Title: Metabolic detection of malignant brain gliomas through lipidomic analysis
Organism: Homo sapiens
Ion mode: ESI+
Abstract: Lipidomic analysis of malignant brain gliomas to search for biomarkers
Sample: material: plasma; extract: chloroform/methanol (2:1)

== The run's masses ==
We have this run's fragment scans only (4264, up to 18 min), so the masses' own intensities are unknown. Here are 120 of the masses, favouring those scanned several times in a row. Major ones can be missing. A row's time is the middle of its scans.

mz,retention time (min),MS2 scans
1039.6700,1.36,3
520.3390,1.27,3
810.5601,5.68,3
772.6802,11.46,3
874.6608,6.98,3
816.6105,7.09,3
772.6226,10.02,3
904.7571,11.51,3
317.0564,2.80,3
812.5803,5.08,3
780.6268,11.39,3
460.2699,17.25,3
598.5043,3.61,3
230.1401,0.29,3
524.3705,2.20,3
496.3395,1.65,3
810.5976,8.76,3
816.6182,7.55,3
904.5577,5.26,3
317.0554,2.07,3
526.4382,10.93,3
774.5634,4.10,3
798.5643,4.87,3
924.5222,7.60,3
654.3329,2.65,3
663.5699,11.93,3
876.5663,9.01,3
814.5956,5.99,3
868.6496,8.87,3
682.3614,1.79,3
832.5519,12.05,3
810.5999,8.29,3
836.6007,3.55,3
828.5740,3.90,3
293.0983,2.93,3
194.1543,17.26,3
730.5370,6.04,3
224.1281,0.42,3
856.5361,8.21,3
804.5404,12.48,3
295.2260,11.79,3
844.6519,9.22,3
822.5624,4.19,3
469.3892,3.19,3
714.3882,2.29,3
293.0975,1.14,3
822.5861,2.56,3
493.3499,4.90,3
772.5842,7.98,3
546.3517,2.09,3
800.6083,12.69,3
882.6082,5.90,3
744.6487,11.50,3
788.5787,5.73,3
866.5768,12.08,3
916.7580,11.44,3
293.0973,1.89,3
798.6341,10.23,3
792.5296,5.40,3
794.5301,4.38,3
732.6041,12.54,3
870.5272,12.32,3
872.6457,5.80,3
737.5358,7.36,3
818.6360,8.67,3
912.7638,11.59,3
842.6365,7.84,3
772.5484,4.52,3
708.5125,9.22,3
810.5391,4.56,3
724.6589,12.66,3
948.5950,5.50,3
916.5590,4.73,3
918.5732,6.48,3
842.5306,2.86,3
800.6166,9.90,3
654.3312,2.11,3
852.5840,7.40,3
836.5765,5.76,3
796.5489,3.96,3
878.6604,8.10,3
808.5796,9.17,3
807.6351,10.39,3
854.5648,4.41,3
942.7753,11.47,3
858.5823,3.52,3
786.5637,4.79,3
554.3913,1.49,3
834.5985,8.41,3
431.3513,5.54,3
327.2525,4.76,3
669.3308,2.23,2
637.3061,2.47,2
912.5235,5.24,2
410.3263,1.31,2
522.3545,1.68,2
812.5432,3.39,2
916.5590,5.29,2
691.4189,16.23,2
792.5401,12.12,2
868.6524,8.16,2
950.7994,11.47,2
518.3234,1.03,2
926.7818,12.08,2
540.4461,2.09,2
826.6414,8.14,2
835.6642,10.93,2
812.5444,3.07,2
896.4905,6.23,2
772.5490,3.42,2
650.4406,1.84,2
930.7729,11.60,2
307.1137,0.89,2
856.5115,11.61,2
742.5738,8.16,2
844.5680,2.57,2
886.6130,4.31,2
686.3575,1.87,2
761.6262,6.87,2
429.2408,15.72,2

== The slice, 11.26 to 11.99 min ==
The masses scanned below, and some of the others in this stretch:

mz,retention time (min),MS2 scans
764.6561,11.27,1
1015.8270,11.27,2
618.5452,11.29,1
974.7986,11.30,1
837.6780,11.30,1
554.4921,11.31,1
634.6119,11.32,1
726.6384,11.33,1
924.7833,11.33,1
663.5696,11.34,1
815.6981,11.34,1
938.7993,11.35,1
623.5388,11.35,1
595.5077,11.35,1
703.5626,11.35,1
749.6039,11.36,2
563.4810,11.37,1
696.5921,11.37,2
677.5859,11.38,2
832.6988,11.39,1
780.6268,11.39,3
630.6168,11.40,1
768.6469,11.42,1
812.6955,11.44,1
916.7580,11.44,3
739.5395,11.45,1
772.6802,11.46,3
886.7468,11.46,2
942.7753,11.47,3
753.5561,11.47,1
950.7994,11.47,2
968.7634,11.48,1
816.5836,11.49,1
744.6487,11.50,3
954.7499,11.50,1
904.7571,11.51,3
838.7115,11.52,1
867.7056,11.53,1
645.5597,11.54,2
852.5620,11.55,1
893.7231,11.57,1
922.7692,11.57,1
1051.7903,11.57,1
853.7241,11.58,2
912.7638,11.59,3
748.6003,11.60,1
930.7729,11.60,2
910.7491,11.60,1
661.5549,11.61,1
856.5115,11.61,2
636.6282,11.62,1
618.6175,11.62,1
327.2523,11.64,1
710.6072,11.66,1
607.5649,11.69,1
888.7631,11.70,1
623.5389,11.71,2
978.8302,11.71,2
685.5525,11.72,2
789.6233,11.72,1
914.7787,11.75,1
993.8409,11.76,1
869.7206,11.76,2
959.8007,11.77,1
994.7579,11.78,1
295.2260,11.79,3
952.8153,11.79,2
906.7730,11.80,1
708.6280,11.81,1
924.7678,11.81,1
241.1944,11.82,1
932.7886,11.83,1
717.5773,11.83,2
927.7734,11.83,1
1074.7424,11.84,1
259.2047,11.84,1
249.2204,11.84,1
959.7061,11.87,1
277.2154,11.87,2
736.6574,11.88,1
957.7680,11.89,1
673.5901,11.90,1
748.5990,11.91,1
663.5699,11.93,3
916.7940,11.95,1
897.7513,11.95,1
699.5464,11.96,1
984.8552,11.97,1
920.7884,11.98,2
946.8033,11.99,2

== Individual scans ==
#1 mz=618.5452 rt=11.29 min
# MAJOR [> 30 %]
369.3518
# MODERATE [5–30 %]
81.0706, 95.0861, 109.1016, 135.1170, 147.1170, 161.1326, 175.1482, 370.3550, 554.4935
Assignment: Tentative composition C39H72NO4+. (p = 0.78).
Annotated peaks:
- 81.0706 C6H9+
- 95.0861 C7H11+
- 109.1016 C8H13+
- 135.1170 C10H15+
- 147.1170 C11H15+
- 161.1326 C12H17+
- 175.1482 C13H19+
- 369.3518 C27H45+
- 554.4935 C37H64NO2+

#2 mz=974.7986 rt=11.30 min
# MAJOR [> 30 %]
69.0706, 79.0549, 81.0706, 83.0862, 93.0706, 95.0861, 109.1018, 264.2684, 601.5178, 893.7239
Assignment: Small ions: 109.1018 C8H13+, 95.0861 C7H11+, 93.0706 C7H9+, 83.0862 C6H11+, 81.0706 C6H9+, 79.0549 C6H7+, 69.0706 C5H9+. No confident formula. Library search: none.

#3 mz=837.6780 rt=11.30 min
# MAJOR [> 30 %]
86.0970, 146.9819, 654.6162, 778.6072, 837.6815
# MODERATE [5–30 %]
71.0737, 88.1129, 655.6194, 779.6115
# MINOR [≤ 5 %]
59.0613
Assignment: Neutral losses: C3H9N to 778.6072. Small ions: 88.1129 C5H14N+, 86.0970 C5H12N+, 59.0613 C2H7N2+. No confident formula. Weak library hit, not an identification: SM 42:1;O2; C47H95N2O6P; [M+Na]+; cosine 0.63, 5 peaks.

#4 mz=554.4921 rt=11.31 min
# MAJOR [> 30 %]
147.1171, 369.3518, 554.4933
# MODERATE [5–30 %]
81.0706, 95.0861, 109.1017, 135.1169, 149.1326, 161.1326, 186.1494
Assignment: Tentative composition C37H64NO2+. (p = 0.53).
Annotated peaks:
- 81.0706 C6H9+
- 95.0861 C7H11+
- 109.1017 C8H13+
- 135.1169 C10H15+
- 147.1171 C11H15+
- 149.1326 C11H17+
- 161.1326 C12H17+
- 186.1494 C10H20NO2+
- 369.3518 C27H45+
- 554.4933 C37H64NO2+ (precursor)

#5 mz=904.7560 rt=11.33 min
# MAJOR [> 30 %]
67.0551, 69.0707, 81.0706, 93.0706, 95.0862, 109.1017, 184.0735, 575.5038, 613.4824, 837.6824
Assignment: Small ions: 109.1017 C8H13+, 95.0862 C7H11+, 93.0706 C7H9+, 81.0706 C6H9+, 69.0707 C5H9+, 67.0551 C5H7+. No confident formula. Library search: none.

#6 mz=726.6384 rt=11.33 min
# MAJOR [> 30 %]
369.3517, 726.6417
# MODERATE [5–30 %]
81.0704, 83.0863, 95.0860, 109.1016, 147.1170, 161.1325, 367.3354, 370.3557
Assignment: Likely formula C47H80O4 ([M+NH4]+, ion C47H84NO4+). (p = 0.91).
Annotated peaks:
- 81.0704 C6H9+
- 83.0863 C6H11+
- 95.0860 C7H11+
- 109.1016 C8H13+
- 147.1170 C11H15+
- 161.1325 C12H17+
- 367.3354 C27H43+
- 369.3517 C27H45+
- 726.6417 C47H84NO4+ (precursor)

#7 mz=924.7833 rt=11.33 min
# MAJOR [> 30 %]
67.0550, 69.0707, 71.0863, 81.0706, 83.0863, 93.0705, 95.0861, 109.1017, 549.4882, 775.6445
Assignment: Small ions: 109.1017 C8H13+, 95.0861 C7H11+, 93.0705 C7H9+, 83.0863 C6H11+, 81.0706 C6H9+, 71.0863 C5H11+, 69.0707 C5H9+, 67.0550 C5H7+. No confident formula. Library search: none.

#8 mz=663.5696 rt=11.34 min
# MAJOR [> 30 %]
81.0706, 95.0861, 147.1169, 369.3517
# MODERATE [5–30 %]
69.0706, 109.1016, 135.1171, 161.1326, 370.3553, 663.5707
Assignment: Likely formula C45H74O3 ([M+H]+, ion C45H75O3+). (p = 0.95).
Annotated peaks:
- 69.0706 C5H9+
- 81.0706 C6H9+
- 95.0861 C7H11+
- 109.1016 C8H13+
- 135.1171 C10H15+
- 147.1169 C11H15+
- 161.1326 C12H17+
- 369.3517 C27H45+
- 663.5707 C45H75O3+ (precursor)

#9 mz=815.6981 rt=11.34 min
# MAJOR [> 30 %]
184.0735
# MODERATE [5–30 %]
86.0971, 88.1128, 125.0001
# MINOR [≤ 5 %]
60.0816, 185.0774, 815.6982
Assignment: Lipid: SM 42:1;O2 (C47H95N2O6P, [M+H]+).
Annotated peaks:
- 86.0971 C5H12N+
- 88.1128 C5H14N+
- 125.0001 C2H6O4P+
- 815.6982 C47H96N2O6P+ (precursor)

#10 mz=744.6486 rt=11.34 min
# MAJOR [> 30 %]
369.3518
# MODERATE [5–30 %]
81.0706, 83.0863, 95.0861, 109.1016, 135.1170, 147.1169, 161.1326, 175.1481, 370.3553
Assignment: Likely formula C47H82O5 ([M+NH4]+, ion C47H86NO5+). (p = 0.78).
Annotated peaks:
- 81.0706 C6H9+
- 83.0863 C6H11+
- 95.0861 C7H11+
- 109.1016 C8H13+
- 135.1170 C10H15+
- 147.1169 C11H15+
- 161.1326 C12H17+
- 175.1481 C13H19+
- 369.3518 C27H45+

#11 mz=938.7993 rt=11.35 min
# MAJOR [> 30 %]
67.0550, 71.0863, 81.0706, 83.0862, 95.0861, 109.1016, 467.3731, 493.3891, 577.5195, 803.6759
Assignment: Small ions: 109.1016 C8H13+, 95.0861 C7H11+, 83.0862 C6H11+, 81.0706 C6H9+, 71.0863 C5H11+, 67.0550 C5H7+. No confident formula. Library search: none.

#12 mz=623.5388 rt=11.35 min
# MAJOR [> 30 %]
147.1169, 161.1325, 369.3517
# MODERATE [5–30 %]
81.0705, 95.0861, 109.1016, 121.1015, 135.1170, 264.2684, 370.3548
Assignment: A weak lead: CE 15:2;O, C42H70O3, [M+H]+. (p = 0.53).
Annotated peaks:
- 81.0705 C6H9+
- 95.0861 C7H11+
- 109.1016 C8H13+
- 121.1015 C9H13+
- 135.1170 C10H15+
- 147.1169 C11H15+
- 161.1325 C12H17+
- 369.3517 C27H45+

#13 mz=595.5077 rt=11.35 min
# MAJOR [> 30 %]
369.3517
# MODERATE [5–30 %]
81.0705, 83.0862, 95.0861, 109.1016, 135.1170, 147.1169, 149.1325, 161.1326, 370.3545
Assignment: Candidate ion formulas, none certain: C40H67O3+ 0.67. Top candidate: [M+H]+ of C40H66O3. Assuming C40H67O3+: assigned product ions: 369.3517 C27H45+, 161.1326 C12H17+, 149.1325 C11H17+, 147.1169 C11H15+, 135.1170 C10H15+, 109.1016 C8H13+, 95.0861 C7H11+, 83.0862 C6H11+, 81.0705 C6H9+. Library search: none.

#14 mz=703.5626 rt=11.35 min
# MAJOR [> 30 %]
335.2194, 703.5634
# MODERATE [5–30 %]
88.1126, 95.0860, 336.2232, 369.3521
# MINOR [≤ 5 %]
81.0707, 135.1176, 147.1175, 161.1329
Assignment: Likely formula C45H76O4 ([M+Na]+, ion C45H76NaO4+). (p = 0.79).
Annotated peaks:
- 81.0707 C6H9+
- 95.0860 C7H11+
- 135.1176 C10H15+
- 147.1175 C11H15+
- 161.1329 C12H17+
- 335.2194 C18H32NaO4+
- 703.5634 C45H76NaO4+ (precursor)

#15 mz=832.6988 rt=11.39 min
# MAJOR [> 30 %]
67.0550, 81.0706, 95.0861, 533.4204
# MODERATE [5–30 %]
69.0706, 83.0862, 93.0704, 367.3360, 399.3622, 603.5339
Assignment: Tentative composition C51H94NO7+.
Annotated peaks:
- 67.0550 C5H7+
- 69.0706 C5H9+
- 81.0706 C6H9+
- 83.0862 C6H11+
- 93.0704 C7H9+
- 95.0861 C7H11+
- 367.3360 C27H43+
- 399.3622 C28H47O+
- 533.4204 C33H57O5+
- 603.5339 C39H71O4+

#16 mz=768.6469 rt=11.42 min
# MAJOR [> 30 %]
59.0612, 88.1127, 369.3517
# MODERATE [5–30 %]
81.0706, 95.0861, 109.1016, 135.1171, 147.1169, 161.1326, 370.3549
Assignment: Small ions: 161.1326 C12H17+, 147.1169 C11H15+, 135.1171 C10H15+, 109.1016 C8H13+, 95.0861 C7H11+, 88.1127 C5H14N+, 81.0706 C6H9+, 59.0612 C2H7N2+. No confident formula. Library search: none.

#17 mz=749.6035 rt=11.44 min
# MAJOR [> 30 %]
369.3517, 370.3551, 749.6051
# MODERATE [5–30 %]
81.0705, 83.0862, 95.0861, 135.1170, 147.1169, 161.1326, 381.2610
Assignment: Tentative composition C47H82NaO5+. Another ion of the same compound would help confirm this. (p = 0.68).
Annotated peaks:
- 81.0705 C6H9+
- 83.0862 C6H11+
- 95.0861 C7H11+
- 135.1170 C10H15+
- 147.1169 C11H15+
- 161.1326 C12H17+
- 749.6051 C47H82NaO5+ (precursor)

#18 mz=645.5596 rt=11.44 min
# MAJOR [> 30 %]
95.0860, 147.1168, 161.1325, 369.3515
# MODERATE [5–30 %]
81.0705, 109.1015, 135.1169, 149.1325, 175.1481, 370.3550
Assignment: Probably CE 18:4, C45H72O2, as [M+H]+. (p = 0.76).
Annotated peaks:
- 81.0705 C6H9+
- 95.0860 C7H11+
- 109.1015 C8H13+
- 135.1169 C10H15+
- 147.1168 C11H15+
- 149.1325 C11H17+
- 161.1325 C12H17+
- 175.1481 C13H19+
- 369.3515 C27H45+

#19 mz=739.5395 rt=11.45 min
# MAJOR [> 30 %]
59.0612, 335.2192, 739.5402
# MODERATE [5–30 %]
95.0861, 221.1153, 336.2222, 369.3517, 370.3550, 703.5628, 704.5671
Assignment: Neutral losses: HCl to 703.5628. Small ions: 95.0861 C7H11+, 59.0612 C2H7N2+. No confident formula. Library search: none.

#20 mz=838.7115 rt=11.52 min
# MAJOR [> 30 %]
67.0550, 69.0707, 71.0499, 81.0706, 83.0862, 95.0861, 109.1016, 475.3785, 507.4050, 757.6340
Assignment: The ion is C50H96NO8+. (p = 0.92). Likely class: Glycerolipids.
Annotated peaks:
- 67.0550 C5H7+
- 69.0707 C5H9+
- 71.0499 C4H7O+
- 81.0706 C6H9+
- 83.0862 C6H11+
- 95.0861 C7H11+
- 109.1016 C8H13+
- 507.4050 C31H55O5+
- 757.6340 C48H85O6+

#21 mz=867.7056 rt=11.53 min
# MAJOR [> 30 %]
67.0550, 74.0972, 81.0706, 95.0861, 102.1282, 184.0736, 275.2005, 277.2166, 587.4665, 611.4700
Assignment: Small ions: 102.1282 C6H16N+, 95.0861 C7H11+, 81.0706 C6H9+, 74.0972 C4H12N+, 67.0550 C5H7+. No confident formula. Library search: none.

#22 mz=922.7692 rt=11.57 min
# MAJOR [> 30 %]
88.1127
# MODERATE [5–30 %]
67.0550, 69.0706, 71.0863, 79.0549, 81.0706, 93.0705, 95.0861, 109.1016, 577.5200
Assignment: Small ions: 109.1016 C8H13+, 95.0861 C7H11+, 93.0705 C7H9+, 88.1127 C5H14N+, 81.0706 C6H9+, 79.0549 C6H7+, 71.0863 C5H11+, 69.0706 C5H9+, 67.0550 C5H7+. No confident formula. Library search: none.

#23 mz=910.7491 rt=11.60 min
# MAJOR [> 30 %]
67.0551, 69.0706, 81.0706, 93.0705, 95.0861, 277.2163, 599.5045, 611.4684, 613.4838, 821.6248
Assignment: The ion is C57H100NO7+. (p = 0.96).
Annotated peaks:
- 67.0551 C5H7+
- 69.0706 C5H9+
- 81.0706 C6H9+
- 93.0705 C7H9+
- 95.0861 C7H11+
- 277.2163 C18H29O2+
- 599.5045 C39H67O4+
- 611.4684 C39H63O5+
- 613.4838 C39H65O5+

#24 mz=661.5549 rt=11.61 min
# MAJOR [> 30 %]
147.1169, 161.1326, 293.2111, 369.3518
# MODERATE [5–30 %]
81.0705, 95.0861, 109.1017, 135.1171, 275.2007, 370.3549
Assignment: A weak lead: CE 18:4;O, C45H72O3, [M+H]+. (p = 0.68).
Annotated peaks:
- 81.0705 C6H9+
- 95.0861 C7H11+
- 109.1017 C8H13+
- 135.1171 C10H15+
- 147.1169 C11H15+
- 161.1326 C12H17+
- 275.2007 C18H27O2+
- 293.2111 C18H29O3+
- 369.3518 C27H45+

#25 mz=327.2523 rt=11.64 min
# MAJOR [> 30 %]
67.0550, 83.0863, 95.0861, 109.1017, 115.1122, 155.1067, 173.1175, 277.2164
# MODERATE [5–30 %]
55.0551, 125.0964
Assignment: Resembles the [M+H-H2O]+ spectrum of FA 18:1;O methyl ester (m/z 295.2632); the precursor differs by +O2. 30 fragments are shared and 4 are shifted. Ion formula C19H35O4+. The formula is firmer than the structure.
Annotated peaks:
- 55.0551 C4H7+
- 67.0550 C5H7+
- 83.0863 C6H11+
- 95.0861 C7H11+
- 109.1017 C8H13+
- 125.0964 C8H13O+
- 155.1067 C9H15O2+
- 277.2164 C18H29O2+

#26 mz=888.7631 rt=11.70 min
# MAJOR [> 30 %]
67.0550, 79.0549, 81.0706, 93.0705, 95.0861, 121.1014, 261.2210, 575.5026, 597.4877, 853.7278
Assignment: The ion is C55H102NO7+. (p = 0.97).
Annotated peaks:
- 67.0550 C5H7+
- 79.0549 C6H7+
- 81.0706 C6H9+
- 93.0705 C7H9+
- 95.0861 C7H11+
- 121.1014 C9H13+
- 261.2210 C18H29O+
- 575.5026 C37H67O4+
- 853.7278 C55H97O6+ loss of H2O + NH3

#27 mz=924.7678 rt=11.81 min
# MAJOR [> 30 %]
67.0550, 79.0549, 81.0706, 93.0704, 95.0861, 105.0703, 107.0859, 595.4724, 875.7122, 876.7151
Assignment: Small ions: 107.0859 C8H11+, 105.0703 C8H9+, 95.0861 C7H11+, 93.0704 C7H9+, 81.0706 C6H9+, 79.0549 C6H7+, 67.0550 C5H7+. No confident formula. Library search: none.

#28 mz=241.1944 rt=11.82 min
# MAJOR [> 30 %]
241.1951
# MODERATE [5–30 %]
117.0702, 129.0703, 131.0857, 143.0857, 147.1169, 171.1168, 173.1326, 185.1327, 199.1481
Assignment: The ion is C18H25+. (p = 0.99).
Annotated peaks:
- 117.0702 C9H9+
- 129.0703 C10H9+
- 131.0857 C10H11+
- 143.0857 C11H11+ loss of C7H14
- 147.1169 C11H15+ loss of C7H10
- 171.1168 C13H15+ loss of C5H10
- 173.1326 C13H17+ loss of C5H8
- 185.1327 C14H17+ loss of C4H8
- 199.1481 C15H19+ loss of C3H6
- 241.1951 C18H25+ (precursor)

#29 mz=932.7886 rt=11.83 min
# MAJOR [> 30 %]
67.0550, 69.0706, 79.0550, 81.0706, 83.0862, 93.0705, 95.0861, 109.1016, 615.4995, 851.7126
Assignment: The ion is C57H106NO8+. (p = 0.96).
Annotated peaks:
- 67.0550 C5H7+
- 69.0706 C5H9+
- 79.0550 C6H7+
- 81.0706 C6H9+
- 83.0862 C6H11+
- 93.0705 C7H9+
- 95.0861 C7H11+
- 109.1016 C8H13+
- 615.4995 C39H67O5+
- 851.7126 C55H95O6+

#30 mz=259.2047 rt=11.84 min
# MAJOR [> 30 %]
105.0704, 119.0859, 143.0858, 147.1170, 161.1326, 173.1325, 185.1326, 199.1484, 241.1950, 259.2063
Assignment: The ion is C18H27O+. (p = 1.00).
Annotated peaks:
- 105.0704 C8H9+
- 119.0859 C9H11+
- 143.0858 C11H11+
- 147.1170 C11H15+
- 161.1326 C12H17+ loss of C6H10O
- 173.1325 C13H17+ loss of C5H10O
- 185.1326 C14H17+ loss of C4H10O
- 199.1484 C15H19+ loss of C3H8O
- 241.1950 C18H25+ loss of H2O
- 259.2063 C18H27O+ (precursor)

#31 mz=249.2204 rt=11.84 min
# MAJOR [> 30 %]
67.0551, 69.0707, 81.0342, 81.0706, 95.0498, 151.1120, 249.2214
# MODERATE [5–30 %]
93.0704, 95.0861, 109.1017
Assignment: The ion is C17H29O+. (p = 1.00).
Annotated peaks:
- 67.0551 C5H7+
- 69.0707 C5H9+
- 81.0342 C5H5O+
- 81.0706 C6H9+
- 93.0704 C7H9+
- 95.0498 C6H7O+
- 95.0861 C7H11+
- 109.1017 C8H13+
- 151.1120 C10H15O+ loss of C7H14
- 249.2214 C17H29O+ (precursor)

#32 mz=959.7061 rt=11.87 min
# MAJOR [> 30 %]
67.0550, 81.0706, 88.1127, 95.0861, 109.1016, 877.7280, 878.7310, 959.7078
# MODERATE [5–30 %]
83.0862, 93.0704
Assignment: Small ions: 109.1016 C8H13+, 95.0861 C7H11+, 93.0704 C7H9+, 88.1127 C5H14N+, 83.0862 C6H11+, 81.0706 C6H9+, 67.0550 C5H7+. No confident formula. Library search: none.

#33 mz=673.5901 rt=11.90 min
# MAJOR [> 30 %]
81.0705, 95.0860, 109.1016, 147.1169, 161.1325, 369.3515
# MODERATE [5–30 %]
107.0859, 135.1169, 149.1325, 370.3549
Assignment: Probably CE 20:4, C47H76O2, as [M+H]+. (p = 0.83).
Annotated peaks:
- 81.0705 C6H9+
- 95.0860 C7H11+
- 107.0859 C8H11+
- 109.1016 C8H13+
- 135.1169 C10H15+
- 147.1169 C11H15+
- 149.1325 C11H17+
- 161.1325 C12H17+
- 369.3515 C27H45+

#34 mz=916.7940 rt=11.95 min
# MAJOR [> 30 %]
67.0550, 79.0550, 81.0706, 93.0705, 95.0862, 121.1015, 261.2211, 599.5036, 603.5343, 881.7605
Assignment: Tentative composition C57H106NO7+.
Annotated peaks:
- 67.0550 C5H7+
- 79.0550 C6H7+
- 81.0706 C6H9+
- 93.0705 C7H9+
- 95.0862 C7H11+
- 121.1015 C9H13+
- 261.2211 C18H29O+
- 599.5036 C39H67O4+
- 603.5343 C39H71O4+
- 881.7605 C57H101O6+ loss of H2O + NH3

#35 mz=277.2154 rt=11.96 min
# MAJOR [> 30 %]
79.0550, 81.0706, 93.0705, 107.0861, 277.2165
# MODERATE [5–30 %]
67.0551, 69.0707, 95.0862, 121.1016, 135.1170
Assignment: The ion is C18H29O2+. (p = 1.00).
Annotated peaks:
- 67.0551 C5H7+
- 69.0707 C5H9+
- 79.0550 C6H7+
- 81.0706 C6H9+
- 93.0705 C7H9+
- 95.0862 C7H11+
- 107.0861 C8H11+
- 121.1016 C9H13+
- 135.1170 C10H15+
- 277.2165 C18H29O2+ (precursor)

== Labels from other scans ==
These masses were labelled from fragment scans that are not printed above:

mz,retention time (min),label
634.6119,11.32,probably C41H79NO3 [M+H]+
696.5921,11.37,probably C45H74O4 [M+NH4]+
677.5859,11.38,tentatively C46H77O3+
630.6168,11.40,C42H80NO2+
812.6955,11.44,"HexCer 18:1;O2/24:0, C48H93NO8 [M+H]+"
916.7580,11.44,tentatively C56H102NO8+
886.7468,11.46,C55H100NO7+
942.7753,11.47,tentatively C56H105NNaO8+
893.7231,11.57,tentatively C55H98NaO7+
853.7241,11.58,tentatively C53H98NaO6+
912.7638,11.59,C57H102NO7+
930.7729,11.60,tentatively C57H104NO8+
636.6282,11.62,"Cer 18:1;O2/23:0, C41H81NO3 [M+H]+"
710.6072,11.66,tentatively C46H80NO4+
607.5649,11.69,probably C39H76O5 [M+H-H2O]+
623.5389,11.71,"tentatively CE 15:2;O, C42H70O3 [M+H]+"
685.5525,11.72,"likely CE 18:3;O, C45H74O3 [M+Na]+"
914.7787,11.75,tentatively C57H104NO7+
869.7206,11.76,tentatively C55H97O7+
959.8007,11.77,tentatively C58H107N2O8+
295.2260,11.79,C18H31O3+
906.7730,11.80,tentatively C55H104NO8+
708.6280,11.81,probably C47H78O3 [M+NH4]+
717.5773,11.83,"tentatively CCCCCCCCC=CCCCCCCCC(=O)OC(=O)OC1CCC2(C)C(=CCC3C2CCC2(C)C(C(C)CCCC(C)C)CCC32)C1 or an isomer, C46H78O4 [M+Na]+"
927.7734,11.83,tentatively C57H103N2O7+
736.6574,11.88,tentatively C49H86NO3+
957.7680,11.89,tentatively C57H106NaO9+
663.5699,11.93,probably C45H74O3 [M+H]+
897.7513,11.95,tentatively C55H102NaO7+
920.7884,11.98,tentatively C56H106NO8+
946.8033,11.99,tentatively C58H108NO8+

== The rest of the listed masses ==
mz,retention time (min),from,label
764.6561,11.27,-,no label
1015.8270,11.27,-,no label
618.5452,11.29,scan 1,tentatively C39H72NO4+
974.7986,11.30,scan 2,no label
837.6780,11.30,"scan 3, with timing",probably [M+Na]+ of the molecule that gives 815.6981 (SM 42:1;O2)
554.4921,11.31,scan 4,tentatively C37H64NO2+
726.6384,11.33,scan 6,probably C47H80O4 [M+NH4]+
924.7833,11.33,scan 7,no label
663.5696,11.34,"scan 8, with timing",probably [M+H-H2O]+ of the molecule that gives 703.5626 (C45H76O4)
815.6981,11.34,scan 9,"SM 42:1;O2, C47H95N2O6P [M+H]+"
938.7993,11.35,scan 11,no label
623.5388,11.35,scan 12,"tentatively CE 15:2;O, C42H70O3 [M+H]+"
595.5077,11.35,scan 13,no label
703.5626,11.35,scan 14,probably C45H76O4 [M+Na]+
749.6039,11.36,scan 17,tentatively C47H82NaO5+
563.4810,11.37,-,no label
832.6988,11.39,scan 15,tentatively C51H94NO7+
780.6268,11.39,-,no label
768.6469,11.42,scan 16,no label
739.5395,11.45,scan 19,no label
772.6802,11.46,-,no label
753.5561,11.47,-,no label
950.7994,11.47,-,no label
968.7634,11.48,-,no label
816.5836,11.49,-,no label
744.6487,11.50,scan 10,probably C47H82O5 [M+NH4]+
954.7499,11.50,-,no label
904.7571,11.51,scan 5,no label
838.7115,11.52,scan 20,C50H96NO8+
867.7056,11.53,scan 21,no label
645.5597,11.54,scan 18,"likely CE 18:4, C45H72O2 [M+H]+"
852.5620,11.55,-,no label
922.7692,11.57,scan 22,no label
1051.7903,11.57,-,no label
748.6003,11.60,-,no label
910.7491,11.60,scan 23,C57H100NO7+
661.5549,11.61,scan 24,"tentatively CE 18:4;O, C45H72O3 [M+H]+"
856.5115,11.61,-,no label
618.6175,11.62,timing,probably [M+H-H2O]+ of the molecule that gives 636.6282 (Cer 18:1;O2/23:0)
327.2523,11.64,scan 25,C19H35O4+
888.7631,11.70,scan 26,C55H102NO7+
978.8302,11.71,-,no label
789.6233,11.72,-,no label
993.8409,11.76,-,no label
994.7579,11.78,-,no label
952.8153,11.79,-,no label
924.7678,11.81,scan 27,no label
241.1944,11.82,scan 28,C18H25+
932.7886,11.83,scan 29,C57H106NO8+
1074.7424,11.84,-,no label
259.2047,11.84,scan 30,C18H27O+
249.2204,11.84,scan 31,C17H29O+
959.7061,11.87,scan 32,no label
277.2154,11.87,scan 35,C18H29O2+
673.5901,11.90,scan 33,"likely CE 20:4, C47H76O2 [M+H]+"
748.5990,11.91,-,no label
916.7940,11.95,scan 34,tentatively C57H106NO7+
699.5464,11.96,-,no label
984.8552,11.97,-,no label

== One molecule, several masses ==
- At 11.34 min, 2 masses probably come from one molecule, SM 42:1;O2 (C47H95N2O6P): 815.6981 [M+H]+ and 837.6780 [M+Na]+.
- At 11.35 min, 2 masses probably come from one molecule, C45H76O4: 703.5626 [M+Na]+ and 663.5696 [M+H-H2O]+.
- At 11.62 min, 2 masses probably come from one molecule, Cer 18:1;O2/23:0 (C41H81NO3): 636.6282 [M+H]+ and 618.6175 [M+H-H2O]+.